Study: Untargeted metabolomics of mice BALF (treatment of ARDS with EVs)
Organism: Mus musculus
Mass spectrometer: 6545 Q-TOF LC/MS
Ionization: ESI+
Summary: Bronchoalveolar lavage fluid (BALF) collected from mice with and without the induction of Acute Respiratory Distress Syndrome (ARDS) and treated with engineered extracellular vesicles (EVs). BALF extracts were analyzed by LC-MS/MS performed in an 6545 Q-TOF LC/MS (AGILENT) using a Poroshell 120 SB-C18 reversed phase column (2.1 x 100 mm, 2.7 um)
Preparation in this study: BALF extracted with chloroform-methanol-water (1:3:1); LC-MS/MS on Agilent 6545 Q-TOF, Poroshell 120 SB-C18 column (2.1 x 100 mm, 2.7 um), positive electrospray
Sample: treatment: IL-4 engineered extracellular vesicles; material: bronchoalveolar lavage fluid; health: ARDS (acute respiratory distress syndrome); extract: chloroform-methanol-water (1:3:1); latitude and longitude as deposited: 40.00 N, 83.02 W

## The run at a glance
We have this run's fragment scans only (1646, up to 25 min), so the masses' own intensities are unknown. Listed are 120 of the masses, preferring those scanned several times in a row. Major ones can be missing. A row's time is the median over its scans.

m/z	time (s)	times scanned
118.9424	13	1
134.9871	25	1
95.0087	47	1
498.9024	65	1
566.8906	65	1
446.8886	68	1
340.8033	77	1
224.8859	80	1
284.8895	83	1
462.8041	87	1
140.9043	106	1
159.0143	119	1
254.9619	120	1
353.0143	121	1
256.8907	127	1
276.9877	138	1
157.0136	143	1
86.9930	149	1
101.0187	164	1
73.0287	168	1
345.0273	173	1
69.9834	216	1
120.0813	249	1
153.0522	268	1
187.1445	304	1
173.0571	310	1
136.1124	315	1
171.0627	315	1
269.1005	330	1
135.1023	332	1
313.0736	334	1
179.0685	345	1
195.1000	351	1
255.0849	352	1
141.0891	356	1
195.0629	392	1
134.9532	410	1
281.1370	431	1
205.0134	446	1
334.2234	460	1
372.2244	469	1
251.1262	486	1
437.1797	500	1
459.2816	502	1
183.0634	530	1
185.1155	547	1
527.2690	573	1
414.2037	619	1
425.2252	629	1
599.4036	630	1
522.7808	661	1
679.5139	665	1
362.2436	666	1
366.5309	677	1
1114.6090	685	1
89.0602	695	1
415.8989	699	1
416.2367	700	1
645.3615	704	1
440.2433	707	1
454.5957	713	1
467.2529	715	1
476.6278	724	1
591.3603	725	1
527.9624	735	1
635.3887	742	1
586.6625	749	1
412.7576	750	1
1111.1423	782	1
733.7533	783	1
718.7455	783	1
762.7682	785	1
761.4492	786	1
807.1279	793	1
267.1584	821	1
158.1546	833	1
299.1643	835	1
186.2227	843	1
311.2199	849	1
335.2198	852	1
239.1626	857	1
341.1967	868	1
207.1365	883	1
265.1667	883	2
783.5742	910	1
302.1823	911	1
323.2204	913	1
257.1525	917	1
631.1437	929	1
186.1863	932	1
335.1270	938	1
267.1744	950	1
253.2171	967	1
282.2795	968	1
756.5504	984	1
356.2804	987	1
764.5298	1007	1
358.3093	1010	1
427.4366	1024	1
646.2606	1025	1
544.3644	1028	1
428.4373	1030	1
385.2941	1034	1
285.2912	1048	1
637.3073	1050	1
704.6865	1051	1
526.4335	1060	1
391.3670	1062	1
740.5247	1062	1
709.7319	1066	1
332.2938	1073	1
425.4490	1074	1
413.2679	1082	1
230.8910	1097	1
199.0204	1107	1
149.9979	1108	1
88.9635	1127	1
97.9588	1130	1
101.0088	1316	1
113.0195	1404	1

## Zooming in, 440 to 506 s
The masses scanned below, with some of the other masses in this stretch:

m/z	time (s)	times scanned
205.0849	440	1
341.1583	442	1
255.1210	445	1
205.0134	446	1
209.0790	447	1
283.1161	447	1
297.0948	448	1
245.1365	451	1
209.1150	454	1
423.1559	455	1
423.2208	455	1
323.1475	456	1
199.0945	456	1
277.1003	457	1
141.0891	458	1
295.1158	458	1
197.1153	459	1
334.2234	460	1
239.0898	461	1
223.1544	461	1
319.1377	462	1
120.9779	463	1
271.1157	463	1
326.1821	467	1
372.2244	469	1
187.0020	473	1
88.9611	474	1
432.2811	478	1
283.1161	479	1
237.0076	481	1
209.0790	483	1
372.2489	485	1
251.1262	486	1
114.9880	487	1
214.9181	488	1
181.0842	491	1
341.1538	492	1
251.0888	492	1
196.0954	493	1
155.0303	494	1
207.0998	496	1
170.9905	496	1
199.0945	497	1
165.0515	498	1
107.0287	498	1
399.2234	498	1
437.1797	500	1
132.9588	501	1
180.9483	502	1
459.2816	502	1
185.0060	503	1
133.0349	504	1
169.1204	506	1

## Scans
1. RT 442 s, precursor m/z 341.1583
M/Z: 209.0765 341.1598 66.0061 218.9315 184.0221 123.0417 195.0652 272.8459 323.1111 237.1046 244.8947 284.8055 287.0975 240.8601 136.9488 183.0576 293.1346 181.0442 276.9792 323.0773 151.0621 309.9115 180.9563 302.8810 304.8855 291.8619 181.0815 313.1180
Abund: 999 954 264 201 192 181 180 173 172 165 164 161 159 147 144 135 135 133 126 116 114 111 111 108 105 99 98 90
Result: Best ion formula, uncertain: C15H26NaO7+. The call may need more than this one scan.

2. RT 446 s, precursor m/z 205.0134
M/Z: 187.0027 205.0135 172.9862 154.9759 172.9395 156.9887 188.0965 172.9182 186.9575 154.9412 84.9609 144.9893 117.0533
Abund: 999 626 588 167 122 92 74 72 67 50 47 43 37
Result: Losses from the precursor: H2O to 187.0027, CH4O to 172.9862. Tentative formulas, best first: C5H6ClN4O3+ 0.20. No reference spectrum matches.

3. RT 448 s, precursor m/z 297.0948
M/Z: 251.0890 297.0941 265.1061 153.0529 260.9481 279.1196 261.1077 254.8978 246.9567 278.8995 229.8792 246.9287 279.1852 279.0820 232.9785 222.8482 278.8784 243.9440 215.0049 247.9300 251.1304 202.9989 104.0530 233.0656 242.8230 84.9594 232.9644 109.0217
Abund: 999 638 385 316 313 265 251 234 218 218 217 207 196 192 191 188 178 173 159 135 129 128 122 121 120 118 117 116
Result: Losses from the precursor: H2O to 279.0820, CH2O2 to 251.0890. No confident formula. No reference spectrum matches.

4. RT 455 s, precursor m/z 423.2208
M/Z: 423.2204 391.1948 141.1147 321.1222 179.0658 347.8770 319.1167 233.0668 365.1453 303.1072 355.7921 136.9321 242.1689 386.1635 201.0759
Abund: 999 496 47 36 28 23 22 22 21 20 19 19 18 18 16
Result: Losses from the precursor: CH4O to 391.1948. Best ion formula, uncertain: C26H32ClN2O+. Likely class: Triphenyl compounds.
Structure candidates for C26H31ClN2O [M+H]+, most likely first:
  CCNc1ccc(C(OC)(c2ccc(NCC)c(C)c2)c2ccccc2Cl)cc1C (0.38)
  none of these (0.62)

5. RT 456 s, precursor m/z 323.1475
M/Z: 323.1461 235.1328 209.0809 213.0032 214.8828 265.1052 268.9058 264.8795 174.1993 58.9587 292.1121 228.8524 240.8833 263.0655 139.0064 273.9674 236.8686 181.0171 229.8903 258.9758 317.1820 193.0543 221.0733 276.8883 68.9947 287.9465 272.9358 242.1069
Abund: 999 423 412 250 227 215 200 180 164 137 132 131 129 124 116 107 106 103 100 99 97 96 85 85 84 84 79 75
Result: Assigned ions: 235.1328 C14H19O3+, 209.0809 C11H13O4+. Best ion formula, uncertain: C15H24NaO6+.

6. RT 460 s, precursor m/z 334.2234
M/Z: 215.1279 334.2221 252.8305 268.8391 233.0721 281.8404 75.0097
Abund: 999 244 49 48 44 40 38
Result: Tentative formulas, best first: C16H32NO6+ 0.25. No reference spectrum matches.

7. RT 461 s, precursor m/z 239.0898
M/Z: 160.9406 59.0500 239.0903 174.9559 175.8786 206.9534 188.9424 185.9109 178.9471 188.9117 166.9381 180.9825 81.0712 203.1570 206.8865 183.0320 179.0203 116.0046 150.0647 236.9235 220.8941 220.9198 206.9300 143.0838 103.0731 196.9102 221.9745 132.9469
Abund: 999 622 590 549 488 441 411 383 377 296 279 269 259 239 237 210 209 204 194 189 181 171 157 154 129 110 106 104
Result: No confident formula. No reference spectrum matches.

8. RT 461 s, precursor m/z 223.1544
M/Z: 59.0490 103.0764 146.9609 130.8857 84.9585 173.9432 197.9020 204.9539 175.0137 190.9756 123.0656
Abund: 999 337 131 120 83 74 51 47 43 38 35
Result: Fragments: 103.0764 C5H11O2+, 59.0490 C3H7O+. Tentatively Tetraglyme, COCCOCCOCCOCCOC or a related isomer (C10H22O5, [M+H]+). Likely class: Organooxygen compounds.
Structure candidates for C10H22O5 [M+H]+, most likely first:
  Tetraglyme, COCCOCCOCCOCCOC (0.47)
  none of these (0.53)

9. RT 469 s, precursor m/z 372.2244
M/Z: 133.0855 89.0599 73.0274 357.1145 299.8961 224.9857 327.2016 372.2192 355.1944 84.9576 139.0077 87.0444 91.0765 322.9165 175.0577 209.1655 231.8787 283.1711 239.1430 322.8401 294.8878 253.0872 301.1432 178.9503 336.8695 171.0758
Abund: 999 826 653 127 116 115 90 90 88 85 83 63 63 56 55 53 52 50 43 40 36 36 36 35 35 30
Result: Assigned ions: 355.1944 C15H31O9+, 327.2016 C14H31O8+, 133.0855 C6H13O3+, 89.0599 C4H9O2+, 87.0444 C4H7O2+, 73.0274 C3H5O2+. Likely formula C15H30O9 ([M+NH4]+, ion C15H34NO9+). Likely class: Carboxylic acids and derivatives.
Structure candidates for C15H30O9 [M+NH4]+, most likely first:
  O=COCCOCCOCCOCCOCCOCCOCCO (in silico) (0.22)
  O=C(O)CCOCCOCCOCCOCCOCCOCCO (0.05)
  none of these (0.73)

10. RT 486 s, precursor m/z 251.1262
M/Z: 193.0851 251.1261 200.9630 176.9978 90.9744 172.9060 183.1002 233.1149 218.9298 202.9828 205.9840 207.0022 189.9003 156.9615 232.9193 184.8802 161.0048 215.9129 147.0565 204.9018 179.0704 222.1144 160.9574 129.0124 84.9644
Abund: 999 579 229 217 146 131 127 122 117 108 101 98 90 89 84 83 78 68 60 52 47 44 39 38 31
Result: Losses from the precursor: H2O to 233.1149. Best ion formula, uncertain: C12H20NaO4+.

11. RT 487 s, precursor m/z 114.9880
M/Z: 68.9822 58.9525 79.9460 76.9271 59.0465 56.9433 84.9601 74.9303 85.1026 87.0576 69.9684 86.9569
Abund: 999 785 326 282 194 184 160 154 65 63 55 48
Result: Likely inorganic or metal-containing ion.

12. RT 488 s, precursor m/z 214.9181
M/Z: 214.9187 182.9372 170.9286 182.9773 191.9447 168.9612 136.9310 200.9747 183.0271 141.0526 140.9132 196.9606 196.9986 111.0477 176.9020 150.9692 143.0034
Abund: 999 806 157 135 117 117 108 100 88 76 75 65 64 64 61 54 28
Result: Likely inorganic or metal-containing ion. This scan alone may not settle the call.

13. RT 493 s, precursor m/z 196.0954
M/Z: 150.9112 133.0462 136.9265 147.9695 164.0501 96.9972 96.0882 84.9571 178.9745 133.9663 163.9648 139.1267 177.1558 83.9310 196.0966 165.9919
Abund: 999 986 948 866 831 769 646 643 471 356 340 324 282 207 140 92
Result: Best ion formula, uncertain: C8H15NNaO3+. Another ion of the same compound would help confirm this. Some main peaks are unassigned, so the spectrum may be mixed.

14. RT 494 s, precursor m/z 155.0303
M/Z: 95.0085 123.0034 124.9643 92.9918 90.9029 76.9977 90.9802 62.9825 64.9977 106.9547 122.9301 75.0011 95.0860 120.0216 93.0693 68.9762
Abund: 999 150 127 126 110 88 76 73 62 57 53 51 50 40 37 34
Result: Losses from the precursor: CH4O to 123.0034, C2H4O2 to 95.0085. No confident formula. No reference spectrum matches.

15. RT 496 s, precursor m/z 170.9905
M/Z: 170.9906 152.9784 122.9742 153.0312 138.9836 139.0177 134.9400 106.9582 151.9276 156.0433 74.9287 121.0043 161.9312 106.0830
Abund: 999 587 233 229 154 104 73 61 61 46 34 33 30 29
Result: Reads as calcium adduct ion (CaC4H7N2OS+).

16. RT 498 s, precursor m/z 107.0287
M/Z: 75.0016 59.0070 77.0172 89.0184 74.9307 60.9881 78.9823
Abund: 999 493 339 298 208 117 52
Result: Losses from the precursor: H2O to 89.0184, CH2O to 77.0172, CH4O to 75.0016. No confident formula. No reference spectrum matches.

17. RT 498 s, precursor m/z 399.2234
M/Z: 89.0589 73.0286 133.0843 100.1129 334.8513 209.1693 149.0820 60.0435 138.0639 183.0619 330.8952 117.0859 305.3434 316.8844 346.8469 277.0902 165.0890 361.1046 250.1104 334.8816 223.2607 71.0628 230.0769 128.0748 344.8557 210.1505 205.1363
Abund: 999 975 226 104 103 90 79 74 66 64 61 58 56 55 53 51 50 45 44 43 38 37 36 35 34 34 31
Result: Assigned ions: 89.0589 C4H9O2+, 73.0286 C3H5O2+. Likely formula C17H34O10 ([M+H]+, ion C17H35O10+).
Structure candidates for C17H34O10 [M+H]+, most likely first:
  O=C(O)CCOCCOCCOCCOCCOCCOCCOCCO (0.43)
  COC(=O)COCCOCCOCCOCCOCCOCCOCCO (0.06)
  none of these (0.51)

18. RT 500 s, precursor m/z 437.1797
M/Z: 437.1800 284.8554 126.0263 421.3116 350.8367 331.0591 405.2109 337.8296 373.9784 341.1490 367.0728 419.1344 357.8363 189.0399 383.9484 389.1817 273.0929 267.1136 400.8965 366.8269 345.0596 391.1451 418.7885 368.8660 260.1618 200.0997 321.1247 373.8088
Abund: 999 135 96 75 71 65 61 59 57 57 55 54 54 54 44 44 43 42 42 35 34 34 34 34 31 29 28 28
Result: Elutes with scan 17, and together they fit one molecule, C17H34O10, as [M+H]+ there and [M+K]+ here. That would make the ion C17H34KO10+.

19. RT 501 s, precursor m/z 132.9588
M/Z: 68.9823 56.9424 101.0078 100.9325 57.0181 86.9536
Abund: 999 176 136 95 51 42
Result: Likely inorganic or metal-containing ion.

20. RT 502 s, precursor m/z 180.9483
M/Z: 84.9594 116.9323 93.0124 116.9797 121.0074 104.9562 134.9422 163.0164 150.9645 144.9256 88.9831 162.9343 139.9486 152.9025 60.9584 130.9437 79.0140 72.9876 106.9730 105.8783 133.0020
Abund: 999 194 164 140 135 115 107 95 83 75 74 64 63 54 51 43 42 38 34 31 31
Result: Likely inorganic or metal-containing ion.

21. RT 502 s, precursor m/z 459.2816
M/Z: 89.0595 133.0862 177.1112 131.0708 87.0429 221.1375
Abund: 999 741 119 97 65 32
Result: Assigned product ions: 177.1112 C8H17O4+, 133.0862 C6H13O3+, 89.0595 C4H9O2+. [M+H]+ of C20H42O11, probably decaethylene glycol, OCCOCCOCCOCCOCCOCCOCCOCCOCCOCCO. Likely class: Organooxygen compounds.
Structure candidates for C20H42O11 [M+H]+, most likely first:
  decaethylene glycol, OCCOCCOCCOCCOCCOCCOCCOCCOCCOCCO (0.81)
  none of these (0.19)

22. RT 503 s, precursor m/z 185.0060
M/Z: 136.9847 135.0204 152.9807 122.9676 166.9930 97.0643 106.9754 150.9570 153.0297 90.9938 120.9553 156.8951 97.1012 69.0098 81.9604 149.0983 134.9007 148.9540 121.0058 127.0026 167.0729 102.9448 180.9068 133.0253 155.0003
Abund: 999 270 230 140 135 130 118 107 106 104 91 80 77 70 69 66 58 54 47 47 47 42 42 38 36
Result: Likely inorganic or metal-containing ion. This scan alone may not settle the call.

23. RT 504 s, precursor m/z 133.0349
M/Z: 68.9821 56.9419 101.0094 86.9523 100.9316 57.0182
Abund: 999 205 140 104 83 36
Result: Reads as magnesium adduct ion (MgC3H9O4+).

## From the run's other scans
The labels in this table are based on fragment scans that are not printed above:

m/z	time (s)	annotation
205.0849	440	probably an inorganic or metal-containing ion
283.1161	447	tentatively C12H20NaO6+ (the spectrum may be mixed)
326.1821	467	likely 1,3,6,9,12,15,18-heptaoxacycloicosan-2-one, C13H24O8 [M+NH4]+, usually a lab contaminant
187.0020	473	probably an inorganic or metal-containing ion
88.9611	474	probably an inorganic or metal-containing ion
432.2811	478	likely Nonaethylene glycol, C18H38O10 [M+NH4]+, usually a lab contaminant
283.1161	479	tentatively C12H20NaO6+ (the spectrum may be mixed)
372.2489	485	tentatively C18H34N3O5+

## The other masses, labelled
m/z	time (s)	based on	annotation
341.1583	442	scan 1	tentatively C15H26NaO7+
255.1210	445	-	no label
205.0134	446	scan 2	no label
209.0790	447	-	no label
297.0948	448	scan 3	no label
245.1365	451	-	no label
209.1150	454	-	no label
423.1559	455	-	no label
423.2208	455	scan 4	tentatively C26H32ClN2O+
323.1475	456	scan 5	tentatively C15H24NaO6+
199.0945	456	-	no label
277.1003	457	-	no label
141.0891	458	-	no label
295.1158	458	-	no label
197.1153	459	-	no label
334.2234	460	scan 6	no label
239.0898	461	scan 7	no label
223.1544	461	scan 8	tentatively Tetraglyme or an isomer, C10H22O5 [M+H]+, usually a lab contaminant
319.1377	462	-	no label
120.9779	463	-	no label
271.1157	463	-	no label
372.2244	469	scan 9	probably C15H30O9 [M+NH4]+
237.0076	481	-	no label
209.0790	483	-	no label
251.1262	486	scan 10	tentatively C12H20NaO4+
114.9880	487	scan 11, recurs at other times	probably an inorganic or metal-containing ion (perhaps background, or a peak's tail)
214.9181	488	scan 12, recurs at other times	probably an inorganic or metal-containing ion (perhaps background, or a peak's tail)
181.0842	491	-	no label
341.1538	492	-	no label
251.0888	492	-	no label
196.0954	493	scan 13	tentatively C8H15NNaO3+ (the spectrum may be mixed)
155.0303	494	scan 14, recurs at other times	no label (perhaps background, or a peak's tail)
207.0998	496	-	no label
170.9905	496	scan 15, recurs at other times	probably a calcium adduct ion (perhaps background, or a peak's tail)
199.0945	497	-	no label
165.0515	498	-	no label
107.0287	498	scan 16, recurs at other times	no label (perhaps background, or a peak's tail)
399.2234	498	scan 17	probably C17H34O10 [M+H]+
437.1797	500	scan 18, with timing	probably [M+K]+ of the molecule that gives 399.2234 (C17H34O10)
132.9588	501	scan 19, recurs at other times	probably an inorganic or metal-containing ion (perhaps background, or a peak's tail)
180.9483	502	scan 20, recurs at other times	probably an inorganic or metal-containing ion (perhaps background, or a peak's tail)
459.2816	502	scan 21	likely decaethylene glycol, C20H42O11 [M+H]+, usually a lab contaminant
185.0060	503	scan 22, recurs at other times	probably an inorganic or metal-containing ion (perhaps background, or a peak's tail)
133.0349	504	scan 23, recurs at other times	probably a magnesium adduct ion (perhaps background, or a peak's tail)
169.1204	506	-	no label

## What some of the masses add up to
- At 498 s, 2 masses probably come from one molecule, C17H34O10: 399.2234 [M+H]+ and 437.1797 [M+K]+.